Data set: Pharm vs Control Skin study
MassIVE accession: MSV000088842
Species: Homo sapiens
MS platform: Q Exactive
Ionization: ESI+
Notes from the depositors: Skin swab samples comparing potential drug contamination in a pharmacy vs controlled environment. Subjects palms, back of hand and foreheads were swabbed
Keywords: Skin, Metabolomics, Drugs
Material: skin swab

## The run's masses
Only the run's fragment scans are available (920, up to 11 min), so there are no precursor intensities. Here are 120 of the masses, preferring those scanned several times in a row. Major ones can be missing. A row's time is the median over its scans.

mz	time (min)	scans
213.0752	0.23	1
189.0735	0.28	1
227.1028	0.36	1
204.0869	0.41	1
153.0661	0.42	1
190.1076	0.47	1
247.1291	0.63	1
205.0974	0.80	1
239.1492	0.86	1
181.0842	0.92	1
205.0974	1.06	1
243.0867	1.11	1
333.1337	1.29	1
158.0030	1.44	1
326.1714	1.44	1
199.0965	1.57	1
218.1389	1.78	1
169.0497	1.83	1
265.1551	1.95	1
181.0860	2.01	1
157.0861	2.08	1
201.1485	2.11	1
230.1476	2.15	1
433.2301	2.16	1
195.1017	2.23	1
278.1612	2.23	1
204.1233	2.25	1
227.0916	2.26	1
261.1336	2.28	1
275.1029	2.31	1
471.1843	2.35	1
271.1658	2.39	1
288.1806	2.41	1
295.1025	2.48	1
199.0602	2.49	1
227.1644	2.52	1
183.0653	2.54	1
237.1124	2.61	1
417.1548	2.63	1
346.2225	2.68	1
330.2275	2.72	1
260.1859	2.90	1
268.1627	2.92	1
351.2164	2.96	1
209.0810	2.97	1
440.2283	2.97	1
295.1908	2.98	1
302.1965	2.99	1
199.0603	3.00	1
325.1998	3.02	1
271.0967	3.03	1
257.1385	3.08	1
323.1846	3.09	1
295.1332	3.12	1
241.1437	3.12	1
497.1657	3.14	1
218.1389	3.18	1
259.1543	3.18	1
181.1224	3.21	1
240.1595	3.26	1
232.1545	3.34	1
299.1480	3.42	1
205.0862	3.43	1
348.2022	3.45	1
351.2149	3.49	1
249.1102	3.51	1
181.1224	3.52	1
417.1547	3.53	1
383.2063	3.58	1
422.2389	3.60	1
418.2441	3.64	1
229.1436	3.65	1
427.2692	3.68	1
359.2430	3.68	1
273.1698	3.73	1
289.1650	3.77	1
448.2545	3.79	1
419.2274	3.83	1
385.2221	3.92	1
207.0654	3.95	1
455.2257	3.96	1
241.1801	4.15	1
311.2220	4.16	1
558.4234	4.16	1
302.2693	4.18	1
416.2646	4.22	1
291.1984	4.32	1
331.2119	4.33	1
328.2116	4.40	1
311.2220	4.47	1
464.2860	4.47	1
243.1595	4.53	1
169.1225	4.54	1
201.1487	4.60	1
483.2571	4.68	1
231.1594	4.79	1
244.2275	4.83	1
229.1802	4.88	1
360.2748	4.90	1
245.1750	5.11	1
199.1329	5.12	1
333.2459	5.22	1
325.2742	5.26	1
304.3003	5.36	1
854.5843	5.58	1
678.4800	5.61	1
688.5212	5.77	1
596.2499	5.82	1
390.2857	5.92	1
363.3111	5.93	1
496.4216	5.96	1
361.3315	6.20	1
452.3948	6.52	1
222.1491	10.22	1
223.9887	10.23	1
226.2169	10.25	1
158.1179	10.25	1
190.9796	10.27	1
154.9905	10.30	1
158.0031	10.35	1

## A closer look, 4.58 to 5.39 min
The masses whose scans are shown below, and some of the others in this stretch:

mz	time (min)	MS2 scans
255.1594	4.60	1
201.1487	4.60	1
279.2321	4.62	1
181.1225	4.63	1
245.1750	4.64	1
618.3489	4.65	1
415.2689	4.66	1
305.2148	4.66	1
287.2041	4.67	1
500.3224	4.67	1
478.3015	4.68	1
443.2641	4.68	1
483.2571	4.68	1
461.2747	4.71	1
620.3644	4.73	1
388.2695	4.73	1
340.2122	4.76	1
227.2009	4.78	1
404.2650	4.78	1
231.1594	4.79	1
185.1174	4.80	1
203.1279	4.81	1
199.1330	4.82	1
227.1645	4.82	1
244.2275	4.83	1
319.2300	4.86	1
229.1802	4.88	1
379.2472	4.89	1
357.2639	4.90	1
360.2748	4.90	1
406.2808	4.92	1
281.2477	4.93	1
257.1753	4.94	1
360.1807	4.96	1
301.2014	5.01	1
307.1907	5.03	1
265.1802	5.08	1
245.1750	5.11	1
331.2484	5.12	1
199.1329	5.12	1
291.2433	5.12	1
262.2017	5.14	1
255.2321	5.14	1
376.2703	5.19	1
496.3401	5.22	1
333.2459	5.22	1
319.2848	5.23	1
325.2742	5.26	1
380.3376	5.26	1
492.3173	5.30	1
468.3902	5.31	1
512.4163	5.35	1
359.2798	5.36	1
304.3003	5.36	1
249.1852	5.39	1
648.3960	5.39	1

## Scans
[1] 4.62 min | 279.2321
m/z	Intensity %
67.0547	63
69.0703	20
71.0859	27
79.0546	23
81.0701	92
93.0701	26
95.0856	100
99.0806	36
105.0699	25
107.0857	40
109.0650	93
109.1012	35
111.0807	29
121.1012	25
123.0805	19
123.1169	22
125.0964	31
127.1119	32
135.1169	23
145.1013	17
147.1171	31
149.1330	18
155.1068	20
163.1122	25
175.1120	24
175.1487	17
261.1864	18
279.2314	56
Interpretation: Composition C18H31O2+; not identified further.
Peaks: 67.0547 C5H7+; 69.0703 C5H9+; 71.0859 C5H11+; 79.0546 C6H7+; 81.0701 C6H9+; 93.0701 C7H9+; 95.0856 C7H11+; 99.0806 C6H11O+; 105.0699 C8H9+; 107.0857 C8H11+; 109.0650 C7H9O+; 109.1012 C8H13+; 111.0807 C7H11O+; 121.1012 C9H13+; 123.0805 C8H11O+; 123.1169 C9H15+; 125.0964 C8H13O+; 127.1119 C8H15O+; 135.1169 C10H15+; 145.1013 C11H13+; 147.1171 C11H15+; 149.1330 C11H17+; 155.1068 C9H15O2+; 163.1122 C11H15O+; 175.1487 C13H19+; 279.2314 C18H31O2+ (precursor)

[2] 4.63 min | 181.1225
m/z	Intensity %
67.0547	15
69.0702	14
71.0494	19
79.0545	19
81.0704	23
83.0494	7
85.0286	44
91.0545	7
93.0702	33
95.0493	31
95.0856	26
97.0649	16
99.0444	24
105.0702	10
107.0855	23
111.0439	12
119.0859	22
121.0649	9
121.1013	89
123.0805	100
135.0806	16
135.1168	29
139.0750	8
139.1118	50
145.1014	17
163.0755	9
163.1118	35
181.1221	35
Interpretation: Composition C11H17O2+; not identified further.
Peaks: 67.0547 C5H7+; 69.0702 C5H9+; 71.0494 C4H7O+; 79.0545 C6H7+; 81.0704 C6H9+; 83.0494 C5H7O+; 85.0286 C4H5O2+; 91.0545 C7H7+; 93.0702 C7H9+; 95.0493 C6H7O+; 95.0856 C7H11+; 97.0649 C6H9O+; 99.0444 C5H7O2+; 105.0702 C8H9+; 107.0855 C8H11+; 111.0439 C6H7O2+; 119.0859 C9H11+; 121.0649 C8H9O+; 121.1013 C9H13+; 123.0805 C8H11O+; 135.0806 C9H11O+; 135.1168 C10H15+; 139.0750 C8H11O2+; 139.1118 C9H15O+; 145.1014 C11H13+; 163.1118 C11H15O+; 181.1221 C11H17O2+ (precursor)

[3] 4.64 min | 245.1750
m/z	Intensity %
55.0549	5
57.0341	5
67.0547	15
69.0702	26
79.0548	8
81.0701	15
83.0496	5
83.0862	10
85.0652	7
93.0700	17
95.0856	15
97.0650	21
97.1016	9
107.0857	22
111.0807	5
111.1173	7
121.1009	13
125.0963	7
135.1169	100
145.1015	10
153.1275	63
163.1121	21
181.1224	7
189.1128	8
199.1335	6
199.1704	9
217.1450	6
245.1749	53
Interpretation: C13H25O4+; most likely C13H24O4 as [M+H]+. No structure assigned.
Peaks: 55.0549 C4H7+; 57.0341 C3H5O+; 67.0547 C5H7+; 69.0702 C5H9+; 79.0548 C6H7+; 81.0701 C6H9+; 83.0496 C5H7O+; 83.0862 C6H11+; 85.0652 C5H9O+; 93.0700 C7H9+; 95.0856 C7H11+; 97.0650 C6H9O+; 97.1016 C7H13+; 107.0857 C8H11+; 111.0807 C7H11O+; 111.1173 C8H15+; 121.1009 C9H13+; 125.0963 C8H13O+; 135.1169 C10H15+; 145.1015 C11H13+; 153.1275 C10H17O+; 163.1121 C11H15O+; 181.1224 C11H17O2+; 189.1128 C9H17O4+; 199.1335 C11H19O3+; 199.1704 C12H23O2+; 245.1749 C13H25O4+ (precursor)

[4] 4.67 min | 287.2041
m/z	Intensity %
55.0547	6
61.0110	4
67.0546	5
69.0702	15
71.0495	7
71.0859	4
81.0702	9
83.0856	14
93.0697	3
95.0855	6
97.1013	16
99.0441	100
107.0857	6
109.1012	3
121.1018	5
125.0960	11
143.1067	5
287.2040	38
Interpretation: Formula candidates: C16H31O2S+, score 0.89. Assuming C16H31O2S+: fragments: 143.1067 C8H15O2+, 125.0960 C8H13O+, 121.1018 C9H13+, 107.0857 C8H11+, 99.0441 C5H7O2+, 97.1013 C7H13+, 95.0855 C7H11+, 83.0856 C6H11+, 81.0702 C6H9+, 71.0495 C4H7O+, 69.0702 C5H9+, 67.0546 C5H7+, 55.0547 C4H7+. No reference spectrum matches.

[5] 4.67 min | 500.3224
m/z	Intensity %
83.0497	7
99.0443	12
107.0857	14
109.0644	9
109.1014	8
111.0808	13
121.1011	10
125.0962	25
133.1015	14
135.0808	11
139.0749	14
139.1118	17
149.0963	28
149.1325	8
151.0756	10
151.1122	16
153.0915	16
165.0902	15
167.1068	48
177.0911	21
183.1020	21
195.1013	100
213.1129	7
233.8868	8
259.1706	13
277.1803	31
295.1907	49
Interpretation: C26H46NO8+; most likely C26H42O8 as [M+NH4]+. No structure assigned.
Peaks: 83.0497 C5H7O+; 99.0443 C5H7O2+; 107.0857 C8H11+; 109.0644 C7H9O+; 109.1014 C8H13+; 111.0808 C7H11O+; 121.1011 C9H13+; 125.0962 C8H13O+; 133.1015 C10H13+; 135.0808 C9H11O+; 139.0749 C8H11O2+; 139.1118 C9H15O+; 149.0963 C10H13O+; 149.1325 C11H17+; 151.0756 C9H11O2+; 151.1122 C10H15O+; 153.0915 C9H13O2+; 167.1068 C10H15O2+; 177.0911 C11H13O2+; 183.1020 C10H15O3+; 195.1013 C11H15O3+; 213.1129 C11H17O4+; 259.1706 C17H23O2+; 277.1803 C17H25O3+; 295.1907 C17H27O4+

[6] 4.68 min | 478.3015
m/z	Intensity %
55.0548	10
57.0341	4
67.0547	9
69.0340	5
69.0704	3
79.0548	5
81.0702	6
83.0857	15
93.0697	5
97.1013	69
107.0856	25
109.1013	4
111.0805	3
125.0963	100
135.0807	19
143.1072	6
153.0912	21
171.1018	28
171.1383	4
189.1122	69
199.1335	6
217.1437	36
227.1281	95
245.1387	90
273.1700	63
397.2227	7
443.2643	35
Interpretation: C23H44NO9+; most likely C23H40O9 as [M+NH4]+. No structure assigned.
Candidates for C23H40O9 [M+NH4]+, with the chance of each: CCOC(=O)CCCCCCCC(=O)OCC(O)COC(=O)CCCCCCCC(=O)O (in silico) 8%; CCOC(=O)CCCCCCCC(=O)OCC(CO)OC(=O)CCCCCCCC(=O)O (in silico) 6%; CCOC(=O)CCCCCCCC(=O)OC(CO)COC(=O)CCCCCCCC(=O)O (in silico) 3%; not listed 83%
Peaks: 55.0548 C4H7+; 57.0341 C3H5O+; 67.0547 C5H7+; 69.0340 C4H5O+; 79.0548 C6H7+; 81.0702 C6H9+; 83.0857 C6H11+; 93.0697 C7H9+; 97.1013 C7H13+; 107.0856 C8H11+; 125.0963 C8H13O+; 135.0807 C9H11O+; 143.1072 C8H15O2+; 153.0912 C9H13O2+; 171.1018 C9H15O3+; 171.1383 C10H19O2+; 189.1122 C9H17O4+; 199.1335 C11H19O3+; 217.1437 C11H21O4+; 227.1281 C12H19O4+; 245.1387 C12H21O5+; 273.1700 C14H25O5+; 397.2227 C21H33O7+; 443.2643 C23H39O8+

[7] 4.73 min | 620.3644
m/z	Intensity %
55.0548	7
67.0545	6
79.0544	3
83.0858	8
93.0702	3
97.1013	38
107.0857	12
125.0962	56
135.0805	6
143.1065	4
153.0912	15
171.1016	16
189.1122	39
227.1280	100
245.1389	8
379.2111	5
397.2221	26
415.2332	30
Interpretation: Ion formula probably C30H54NO12+.
Peaks: 55.0548 C4H7+; 67.0545 C5H7+; 83.0858 C6H11+; 97.1013 C7H13+; 107.0857 C8H11+; 125.0962 C8H13O+; 135.0805 C9H11O+; 153.0912 C9H13O2+; 171.1016 C9H15O3+; 189.1122 C9H17O4+; 227.1280 C12H19O4+; 245.1389 C12H21O5+; 397.2221 C21H33O7+; 415.2332 C21H35O8+

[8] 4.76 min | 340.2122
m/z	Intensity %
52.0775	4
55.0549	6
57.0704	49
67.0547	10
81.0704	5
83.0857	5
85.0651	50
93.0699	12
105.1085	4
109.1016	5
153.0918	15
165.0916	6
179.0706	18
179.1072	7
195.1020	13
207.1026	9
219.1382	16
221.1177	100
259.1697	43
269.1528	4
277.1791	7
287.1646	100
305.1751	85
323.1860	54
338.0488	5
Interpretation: C18H30NO5+; most likely C18H26O5 as [M+NH4]+. No structure assigned.
Peaks: 55.0549 C4H7+; 57.0704 C4H9+; 67.0547 C5H7+; 81.0704 C6H9+; 83.0857 C6H11+; 85.0651 C5H9O+; 93.0699 C7H9+; 109.1016 C8H13+; 153.0918 C9H13O2+; 165.0916 C10H13O2+; 179.0706 C10H11O3+; 179.1072 C11H15O2+; 195.1020 C11H15O3+; 207.1026 C12H15O3+; 219.1382 C14H19O2+; 221.1177 C13H17O3+; 259.1697 C17H23O2+; 287.1646 C18H23O3+; 305.1751 C18H25O4+; 323.1860 C18H27O5+

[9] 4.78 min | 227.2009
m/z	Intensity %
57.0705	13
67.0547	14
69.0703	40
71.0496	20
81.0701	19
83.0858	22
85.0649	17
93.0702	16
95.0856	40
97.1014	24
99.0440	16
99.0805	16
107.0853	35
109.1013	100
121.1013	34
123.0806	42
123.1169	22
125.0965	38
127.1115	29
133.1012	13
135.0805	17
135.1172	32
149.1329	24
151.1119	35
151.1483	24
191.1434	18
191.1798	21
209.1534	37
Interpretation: Composition C14H27O2+; not identified further.
Peaks: 57.0705 C4H9+; 67.0547 C5H7+; 69.0703 C5H9+; 71.0496 C4H7O+; 81.0701 C6H9+; 83.0858 C6H11+; 85.0649 C5H9O+; 93.0702 C7H9+; 95.0856 C7H11+; 97.1014 C7H13+; 99.0440 C5H7O2+; 99.0805 C6H11O+; 107.0853 C8H11+; 109.1013 C8H13+; 121.1013 C9H13+; 123.0806 C8H11O+; 123.1169 C9H15+; 125.0965 C8H13O+; 127.1115 C8H15O+; 149.1329 C11H17+; 151.1483 C11H19+; 191.1798 C14H23+

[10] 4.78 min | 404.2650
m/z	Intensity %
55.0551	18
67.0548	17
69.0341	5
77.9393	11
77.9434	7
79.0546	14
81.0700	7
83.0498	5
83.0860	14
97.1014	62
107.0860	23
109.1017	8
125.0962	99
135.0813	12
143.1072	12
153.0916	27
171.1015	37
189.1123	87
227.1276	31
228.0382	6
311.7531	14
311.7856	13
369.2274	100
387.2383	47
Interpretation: C20H38NO7+; most likely C20H34O7 as [M+NH4]+. No structure assigned.
Peaks: 55.0551 C4H7+; 67.0548 C5H7+; 69.0341 C4H5O+; 79.0546 C6H7+; 81.0700 C6H9+; 83.0498 C5H7O+; 83.0860 C6H11+; 97.1014 C7H13+; 107.0860 C8H11+; 109.1017 C8H13+; 125.0962 C8H13O+; 135.0813 C9H11O+; 143.1072 C8H15O2+; 153.0916 C9H13O2+; 171.1015 C9H15O3+; 189.1123 C9H17O4+; 227.1276 C12H19O4+; 369.2274 C20H33O6+; 387.2383 C20H35O7+

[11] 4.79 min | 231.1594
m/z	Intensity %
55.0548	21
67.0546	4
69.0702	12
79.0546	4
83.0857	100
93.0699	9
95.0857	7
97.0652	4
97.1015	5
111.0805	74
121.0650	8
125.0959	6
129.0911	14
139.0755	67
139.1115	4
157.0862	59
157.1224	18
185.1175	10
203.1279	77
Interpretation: C12H23O4+; most likely C12H22O4 as [M+H]+. No structure assigned. Likely class: Fatty Acyls.
Candidates for C12H22O4 [M+H]+, with the chance of each: Diethyl suberate, CCOC(=O)CCCCCCC(=O)OCC 44%; Dodecanedioic acid, O=C(O)CCCCCCCCCCC(=O)O 4%; not listed 52%
Peaks: 55.0548 C4H7+; 69.0702 C5H9+; 83.0857 C6H11+; 93.0699 C7H9+; 95.0857 C7H11+; 97.1015 C7H13+; 111.0805 C7H11O+; 121.0650 C8H9O+; 125.0959 C8H13O+; 129.0911 C7H13O2+; 157.0862 C8H13O3+; 157.1224 C9H17O2+; 185.1175 C10H17O3+; 203.1279 C10H19O4+

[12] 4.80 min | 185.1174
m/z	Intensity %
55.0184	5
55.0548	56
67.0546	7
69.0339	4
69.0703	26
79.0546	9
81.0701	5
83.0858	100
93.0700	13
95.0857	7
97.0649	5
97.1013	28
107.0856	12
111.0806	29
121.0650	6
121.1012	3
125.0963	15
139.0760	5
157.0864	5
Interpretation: Composition C10H17O3+; not identified further.
Candidates for C10H18O4 [M+H-H2O]+, with the chance of each: 8-ethoxy-8-oxooctanoic acid, CCOC(=O)CCCCCCC(=O)O 21%; Sebacic acid, O=C(O)CCCCCCCCC(=O)O 6%; not listed 73%
Peaks: 55.0184 C3H3O+; 55.0548 C4H7+; 67.0546 C5H7+; 69.0703 C5H9+; 79.0546 C6H7+; 81.0701 C6H9+; 83.0858 C6H11+; 93.0700 C7H9+; 95.0857 C7H11+; 97.0649 C6H9O+; 97.1013 C7H13+; 107.0856 C8H11+; 111.0806 C7H11O+; 121.0650 C8H9O+; 125.0963 C8H13O+; 139.0760 C8H11O2+; 157.0864 C8H13O3+

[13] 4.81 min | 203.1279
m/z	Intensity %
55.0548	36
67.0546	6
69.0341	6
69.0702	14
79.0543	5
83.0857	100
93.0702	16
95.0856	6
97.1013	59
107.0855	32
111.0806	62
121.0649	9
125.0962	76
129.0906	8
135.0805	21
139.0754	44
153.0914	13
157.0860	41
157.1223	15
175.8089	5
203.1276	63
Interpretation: Composition C10H19O4+; not identified further. Possibly formed in the source.
Peaks: 55.0548 C4H7+; 67.0546 C5H7+; 69.0341 C4H5O+; 69.0702 C5H9+; 79.0543 C6H7+; 83.0857 C6H11+; 93.0702 C7H9+; 95.0856 C7H11+; 97.1013 C7H13+; 107.0855 C8H11+; 111.0806 C7H11O+; 121.0649 C8H9O+; 125.0962 C8H13O+; 129.0906 C7H13O2+; 135.0805 C9H11O+; 139.0754 C8H11O2+; 153.0914 C9H13O2+; 157.0860 C8H13O3+; 157.1223 C9H17O2+; 203.1276 C10H19O4+ (precursor)

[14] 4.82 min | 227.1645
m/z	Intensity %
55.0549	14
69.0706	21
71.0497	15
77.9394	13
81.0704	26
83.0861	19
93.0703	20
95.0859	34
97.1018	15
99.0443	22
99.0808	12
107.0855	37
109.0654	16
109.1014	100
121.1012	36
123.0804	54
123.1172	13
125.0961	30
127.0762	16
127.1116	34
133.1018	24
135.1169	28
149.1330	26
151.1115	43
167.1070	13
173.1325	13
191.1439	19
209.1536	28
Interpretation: C13H23O3+; most likely C13H22O3 as [M+H]+. No structure assigned.
Peaks: 55.0549 C4H7+; 69.0706 C5H9+; 71.0497 C4H7O+; 81.0704 C6H9+; 83.0861 C6H11+; 93.0703 C7H9+; 95.0859 C7H11+; 97.1018 C7H13+; 99.0443 C5H7O2+; 99.0808 C6H11O+; 107.0855 C8H11+; 109.0654 C7H9O+; 109.1014 C8H13+; 121.1012 C9H13+; 123.0804 C8H11O+; 123.1172 C9H15+; 125.0961 C8H13O+; 127.0762 C7H11O2+; 127.1116 C8H15O+; 133.1018 C10H13+; 135.1169 C10H15+; 149.1330 C11H17+; 151.1115 C10H15O+; 167.1070 C10H15O2+; 173.1325 C13H17+; 191.1439 C13H19O+; 209.1536 C13H21O2+

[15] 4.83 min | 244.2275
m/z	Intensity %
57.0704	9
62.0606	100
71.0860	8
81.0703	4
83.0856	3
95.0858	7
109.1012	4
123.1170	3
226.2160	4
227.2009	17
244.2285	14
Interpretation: [M+H]+, C14H29NO2, CCCCCCCCCCCC(=O)NCCO, N-lauroylethanolamine [level 2] Shorthand NAE 12:0. The spectrum does not place double bonds or branches.
Peaks: 57.0704 C4H9+; 62.0606 C2H8NO+; 71.0860 C5H11+; 81.0703 C6H9+; 95.0858 C7H11+; 109.1012 C8H13+; 226.2160 C14H28NO+; 227.2009 C14H27O2+; 244.2285 C14H30NO2+ (precursor)

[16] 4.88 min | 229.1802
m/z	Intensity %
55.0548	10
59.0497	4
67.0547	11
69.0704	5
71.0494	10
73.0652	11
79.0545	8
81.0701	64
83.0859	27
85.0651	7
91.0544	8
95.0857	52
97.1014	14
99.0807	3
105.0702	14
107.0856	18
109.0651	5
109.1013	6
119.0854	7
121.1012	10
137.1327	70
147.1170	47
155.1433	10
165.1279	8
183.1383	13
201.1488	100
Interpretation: C13H25O3+; most likely C13H24O3 as [M+H]+. No structure assigned.
Peaks: 55.0548 C4H7+; 67.0547 C5H7+; 69.0704 C5H9+; 71.0494 C4H7O+; 73.0652 C4H9O+; 79.0545 C6H7+; 81.0701 C6H9+; 83.0859 C6H11+; 85.0651 C5H9O+; 91.0544 C7H7+; 95.0857 C7H11+; 97.1014 C7H13+; 105.0702 C8H9+; 107.0856 C8H11+; 109.0651 C7H9O+; 109.1013 C8H13+; 119.0854 C9H11+; 121.1012 C9H13+; 137.1327 C10H17+; 147.1170 C11H15+; 155.1433 C10H19O+; 165.1279 C11H17O+; 183.1383 C11H19O2+; 201.1488 C11H21O3+

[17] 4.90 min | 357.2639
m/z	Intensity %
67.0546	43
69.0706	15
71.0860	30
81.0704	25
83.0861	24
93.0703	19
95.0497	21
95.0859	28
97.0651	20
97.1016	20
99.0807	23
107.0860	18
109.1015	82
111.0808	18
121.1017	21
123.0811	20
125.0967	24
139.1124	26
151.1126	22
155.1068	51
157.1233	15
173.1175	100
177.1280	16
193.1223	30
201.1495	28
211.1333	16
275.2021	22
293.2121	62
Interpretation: Composition C20H37O5+; not identified further. This ion alone may not settle the call.
Peaks: 67.0546 C5H7+; 69.0706 C5H9+; 71.0860 C5H11+; 81.0704 C6H9+; 83.0861 C6H11+; 93.0703 C7H9+; 95.0497 C6H7O+; 95.0859 C7H11+; 97.0651 C6H9O+; 97.1016 C7H13+; 99.0807 C6H11O+; 107.0860 C8H11+; 109.1015 C8H13+; 111.0808 C7H11O+; 121.1017 C9H13+; 123.0811 C8H11O+; 125.0967 C8H13O+; 139.1124 C9H15O+; 151.1126 C10H15O+; 155.1068 C9H15O2+; 157.1233 C9H17O2+; 173.1175 C9H17O3+; 177.1280 C12H17O+; 193.1223 C12H17O2+; 201.1495 C11H21O3+; 211.1333 C12H19O3+; 293.2121 C18H29O3+

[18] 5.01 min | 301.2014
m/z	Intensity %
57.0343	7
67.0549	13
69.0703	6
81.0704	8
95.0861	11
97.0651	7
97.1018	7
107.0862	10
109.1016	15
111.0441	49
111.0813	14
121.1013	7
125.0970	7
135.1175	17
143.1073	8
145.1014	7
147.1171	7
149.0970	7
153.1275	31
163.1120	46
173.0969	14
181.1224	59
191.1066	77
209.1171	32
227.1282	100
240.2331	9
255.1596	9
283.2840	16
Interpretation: C16H29O5+; most likely C16H28O5 as [M+H]+. No structure assigned.
Candidates for C16H28O5 [M+H]+, with the chance of each: diethyl 4-oxododecanedioate, CCOC(=O)CCCCCCCC(=O)CCC(=O)OCC 47%; not listed 53%
Peaks: 57.0343 C3H5O+; 67.0549 C5H7+; 69.0703 C5H9+; 81.0704 C6H9+; 95.0861 C7H11+; 97.0651 C6H9O+; 97.1018 C7H13+; 107.0862 C8H11+; 109.1016 C8H13+; 111.0441 C6H7O2+; 111.0813 C7H11O+; 121.1013 C9H13+; 125.0970 C8H13O+; 135.1175 C10H15+; 143.1073 C8H15O2+; 145.1014 C11H13+; 147.1171 C11H15+; 149.0970 C10H13O+; 153.1275 C10H17O+; 163.1120 C11H15O+; 181.1224 C11H17O2+; 227.1282 C12H19O4+; 255.1596 C14H23O4+

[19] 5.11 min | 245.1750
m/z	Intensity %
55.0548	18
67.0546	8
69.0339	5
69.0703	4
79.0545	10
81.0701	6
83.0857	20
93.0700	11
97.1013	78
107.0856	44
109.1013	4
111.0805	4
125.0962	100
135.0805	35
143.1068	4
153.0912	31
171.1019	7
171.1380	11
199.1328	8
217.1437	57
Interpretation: [M+H]+, C13H24O4, CCOC(=O)CCCCCCCC(=O)OCC, Diethyl azelate [level 2].
Peaks: 81.0701 C6H9+; 83.0857 C6H11+; 93.0700 C7H9+; 97.1013 C7H13+; 107.0856 C8H11+; 109.1013 C8H13+; 111.0805 C7H11O+; 125.0962 C8H13O+; 143.1068 C8H15O2+ from *CCCCCC(=O)OCC; 171.1019 C9H15O3+; 171.1380 C10H19O2+ from *CCCCCCCC(=O)OCC; 199.1328 C11H19O3+; 217.1437 C11H21O4+

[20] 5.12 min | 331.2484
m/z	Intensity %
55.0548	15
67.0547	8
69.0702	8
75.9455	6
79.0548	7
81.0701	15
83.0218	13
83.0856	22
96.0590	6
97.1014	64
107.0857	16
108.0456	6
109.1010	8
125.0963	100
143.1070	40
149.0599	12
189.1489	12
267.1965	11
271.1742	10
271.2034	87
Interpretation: C18H35O5+; most likely C18H34O5 as [M+H]+. No structure assigned. Likely class: Fatty Acyls.
Candidates for C18H34O5 [M+H]+, with the chance of each: CCOC(=O)CCCCCCCOC(=O)CCCCCCCO (in silico) 9%; O=C(O)CCCCCCCCCOC(=O)CCCCCCCO (in silico) 3%; not listed 88%
Peaks: 55.0548 C4H7+; 67.0547 C5H7+; 69.0702 C5H9+; 79.0548 C6H7+; 81.0701 C6H9+; 83.0856 C6H11+; 97.1014 C7H13+; 107.0857 C8H11+; 109.1010 C8H13+; 125.0963 C8H13O+; 143.1070 C8H15O2+; 149.0599 C9H9O2+; 189.1489 C10H21O3+; 267.1965 C16H27O3+

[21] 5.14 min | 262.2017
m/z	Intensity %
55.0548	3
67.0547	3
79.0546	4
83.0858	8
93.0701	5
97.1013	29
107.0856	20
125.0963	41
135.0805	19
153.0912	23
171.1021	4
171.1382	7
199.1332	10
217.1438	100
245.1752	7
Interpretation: Appears at about the same time as scan 19, and together they fit one molecule, C13H24O4, as [M+H]+ there and [M+NH4]+ here. Likely Diethyl azelate, CCOC(=O)CCCCCCCC(=O)OCC (C13H24O4, [M+NH4]+).
Candidates for C13H24O4 [M+NH4]+, with the chance of each: Diethyl azelate, CCOC(=O)CCCCCCCC(=O)OCC 76%; not listed 24%
Peaks: 83.0858 C6H11+; 93.0701 C7H9+; 97.1013 C7H13+; 107.0856 C8H11+; 125.0963 C8H13O+; 135.0805 C9H11O+; 171.1382 C10H19O2+ from *CCCCCCCC(=O)OCC; 199.1332 C11H19O3+ from *C(=O)CCCCCCCC(=O)OCC; 217.1438 C11H21O4+; 245.1752 C13H25O4+

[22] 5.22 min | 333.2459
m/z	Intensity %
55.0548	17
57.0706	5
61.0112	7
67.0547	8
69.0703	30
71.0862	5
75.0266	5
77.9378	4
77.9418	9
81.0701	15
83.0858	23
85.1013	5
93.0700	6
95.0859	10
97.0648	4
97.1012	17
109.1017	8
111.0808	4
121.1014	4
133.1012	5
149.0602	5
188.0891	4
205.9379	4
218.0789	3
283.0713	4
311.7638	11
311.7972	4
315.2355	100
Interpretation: C18H37O3S+; most likely C18H36O3S as [M+H]+. No structure assigned.
Peaks: 55.0548 C4H7+; 57.0706 C4H9+; 61.0112 C2H5S+; 67.0547 C5H7+; 69.0703 C5H9+; 71.0862 C5H11+; 75.0266 C3H7S+; 81.0701 C6H9+; 83.0858 C6H11+; 85.1013 C6H13+; 93.0700 C7H9+; 95.0859 C7H11+; 97.0648 C6H9O+; 97.1012 C7H13+; 109.1017 C8H13+; 121.1014 C9H13+; 133.1012 C10H13+; 315.2355 C18H35O2S+

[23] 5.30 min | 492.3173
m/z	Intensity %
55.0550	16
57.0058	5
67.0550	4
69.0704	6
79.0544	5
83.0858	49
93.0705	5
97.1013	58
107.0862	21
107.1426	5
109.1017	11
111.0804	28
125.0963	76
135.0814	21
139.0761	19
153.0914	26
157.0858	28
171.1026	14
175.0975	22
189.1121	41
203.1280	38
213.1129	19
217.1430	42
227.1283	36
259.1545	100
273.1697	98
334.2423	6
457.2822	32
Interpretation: C24H46NO9+; most likely C24H42O9 as [M+NH4]+. No structure assigned.
Peaks: 55.0550 C4H7+; 67.0550 C5H7+; 69.0704 C5H9+; 79.0544 C6H7+; 83.0858 C6H11+; 93.0705 C7H9+; 97.1013 C7H13+; 107.0862 C8H11+; 109.1017 C8H13+; 111.0804 C7H11O+; 125.0963 C8H13O+; 135.0814 C9H11O+; 139.0761 C8H11O2+; 153.0914 C9H13O2+; 157.0858 C8H13O3+; 171.1026 C9H15O3+; 175.0975 C8H15O4+; 189.1121 C9H17O4+; 203.1280 C10H19O4+; 213.1129 C11H17O4+; 217.1430 C11H21O4+; 227.1283 C12H19O4+; 259.1545 C13H23O5+; 273.1697 C14H25O5+

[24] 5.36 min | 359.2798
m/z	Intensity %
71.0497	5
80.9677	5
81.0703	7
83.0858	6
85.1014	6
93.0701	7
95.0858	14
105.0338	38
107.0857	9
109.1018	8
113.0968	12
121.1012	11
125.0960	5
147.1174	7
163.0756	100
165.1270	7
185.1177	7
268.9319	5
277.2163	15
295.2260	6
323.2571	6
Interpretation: C20H39O5+; most likely C20H38O5 as [M+H]+. No structure assigned.
Peaks: 71.0497 C4H7O+; 81.0703 C6H9+; 83.0858 C6H11+; 85.1014 C6H13+; 93.0701 C7H9+; 95.0858 C7H11+; 105.0338 C7H5O+; 107.0857 C8H11+; 109.1018 C8H13+; 113.0968 C7H13O+; 121.1012 C9H13+; 125.0960 C8H13O+; 147.1174 C11H15+; 163.0756 C10H11O2+; 165.1270 C11H17O+; 185.1177 C10H17O3+; 277.2163 C18H29O2+

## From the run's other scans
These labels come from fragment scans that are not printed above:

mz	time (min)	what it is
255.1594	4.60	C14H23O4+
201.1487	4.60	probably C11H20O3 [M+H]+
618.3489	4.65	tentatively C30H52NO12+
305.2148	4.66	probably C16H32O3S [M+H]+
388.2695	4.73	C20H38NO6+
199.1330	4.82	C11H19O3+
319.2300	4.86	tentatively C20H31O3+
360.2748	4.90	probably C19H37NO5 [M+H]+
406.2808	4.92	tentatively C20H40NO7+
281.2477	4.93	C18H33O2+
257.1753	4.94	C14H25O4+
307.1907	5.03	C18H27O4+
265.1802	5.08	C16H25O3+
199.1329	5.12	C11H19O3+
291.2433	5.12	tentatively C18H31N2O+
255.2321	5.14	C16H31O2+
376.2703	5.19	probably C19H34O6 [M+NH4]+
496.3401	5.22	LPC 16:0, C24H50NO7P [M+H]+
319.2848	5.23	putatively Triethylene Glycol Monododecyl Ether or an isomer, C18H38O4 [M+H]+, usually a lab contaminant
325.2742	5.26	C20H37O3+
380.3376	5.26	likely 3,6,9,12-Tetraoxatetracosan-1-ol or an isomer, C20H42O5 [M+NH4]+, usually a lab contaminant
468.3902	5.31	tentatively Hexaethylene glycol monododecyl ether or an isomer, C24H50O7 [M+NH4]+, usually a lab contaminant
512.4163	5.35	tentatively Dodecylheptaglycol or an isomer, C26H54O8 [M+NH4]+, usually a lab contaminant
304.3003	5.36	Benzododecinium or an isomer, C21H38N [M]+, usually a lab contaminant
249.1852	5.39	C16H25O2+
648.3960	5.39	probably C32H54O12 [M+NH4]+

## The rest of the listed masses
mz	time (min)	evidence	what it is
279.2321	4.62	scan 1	C18H31O2+
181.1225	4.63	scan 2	C11H17O2+
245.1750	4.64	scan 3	probably C13H24O4 [M+H]+
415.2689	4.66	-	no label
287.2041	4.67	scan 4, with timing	probably [M+H-H2O]+ of the molecule that gives 305.2148 (C16H32O3S)
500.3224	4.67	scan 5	probably C26H42O8 [M+NH4]+
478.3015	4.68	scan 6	probably C23H40O9 [M+NH4]+
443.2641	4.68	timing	probably [M+H-H2O]+ of the molecule that gives 478.3015 (C23H40O9)
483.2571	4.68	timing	probably [M+Na]+ of the molecule that gives 478.3015 (C23H40O9)
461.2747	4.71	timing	probably [M+H]+ of the molecule that gives 478.3015 (C23H40O9)
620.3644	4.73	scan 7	tentatively C30H54NO12+
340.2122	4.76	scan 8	probably C18H26O5 [M+NH4]+
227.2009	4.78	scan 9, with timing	probably [M+H-NH3]+ of the molecule that gives 244.2275 (putatively N-lauroylethanolamine or an isomer)
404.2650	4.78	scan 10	probably C20H34O7 [M+NH4]+
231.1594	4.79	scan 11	probably C12H22O4 [M+H]+
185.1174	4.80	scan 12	C10H17O3+
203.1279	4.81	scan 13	C10H19O4+
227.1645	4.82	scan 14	probably C13H22O3 [M+H]+
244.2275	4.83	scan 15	putatively N-lauroylethanolamine or an isomer, C14H29NO2 [M+H]+
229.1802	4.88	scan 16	probably C13H24O3 [M+H]+
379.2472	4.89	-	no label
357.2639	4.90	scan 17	probably C20H37O5+
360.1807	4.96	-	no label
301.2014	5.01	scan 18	probably C16H28O5 [M+H]+
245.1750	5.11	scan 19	putatively Diethyl azelate, C13H24O4 [M+H]+, usually a lab contaminant
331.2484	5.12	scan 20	probably C18H34O5 [M+H]+
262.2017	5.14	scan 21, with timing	probably [M+NH4]+ of the molecule that gives 245.1750 (putatively Diethyl azelate), usually a lab contaminant
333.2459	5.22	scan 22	probably C18H36O3S [M+H]+
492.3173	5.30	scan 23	probably C24H42O9 [M+NH4]+
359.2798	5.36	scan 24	probably C20H38O5 [M+H]+

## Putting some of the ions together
- At 4.66 min, 2 masses probably come from one molecule, C16H32O3S: 305.2148 [M+H]+ and 287.2041 [M+H-H2O]+.
- At 4.68 min, 4 masses probably come from one molecule, C23H40O9: 478.3015 [M+NH4]+, 461.2747 [M+H]+, 483.2571 [M+Na]+ and 443.2641 [M+H-H2O]+.
- At 4.83 min, 2 masses probably come from one molecule, putatively N-lauroylethanolamine or an isomer (C14H29NO2): 244.2275 [M+H]+ and 227.2009 [M+H-NH3]+.
- At 5.11 min, 2 masses probably come from one molecule, putatively Diethyl azelate (C13H24O4), usually a lab contaminant: 245.1750 [M+H]+ and 262.2017 [M+NH4]+.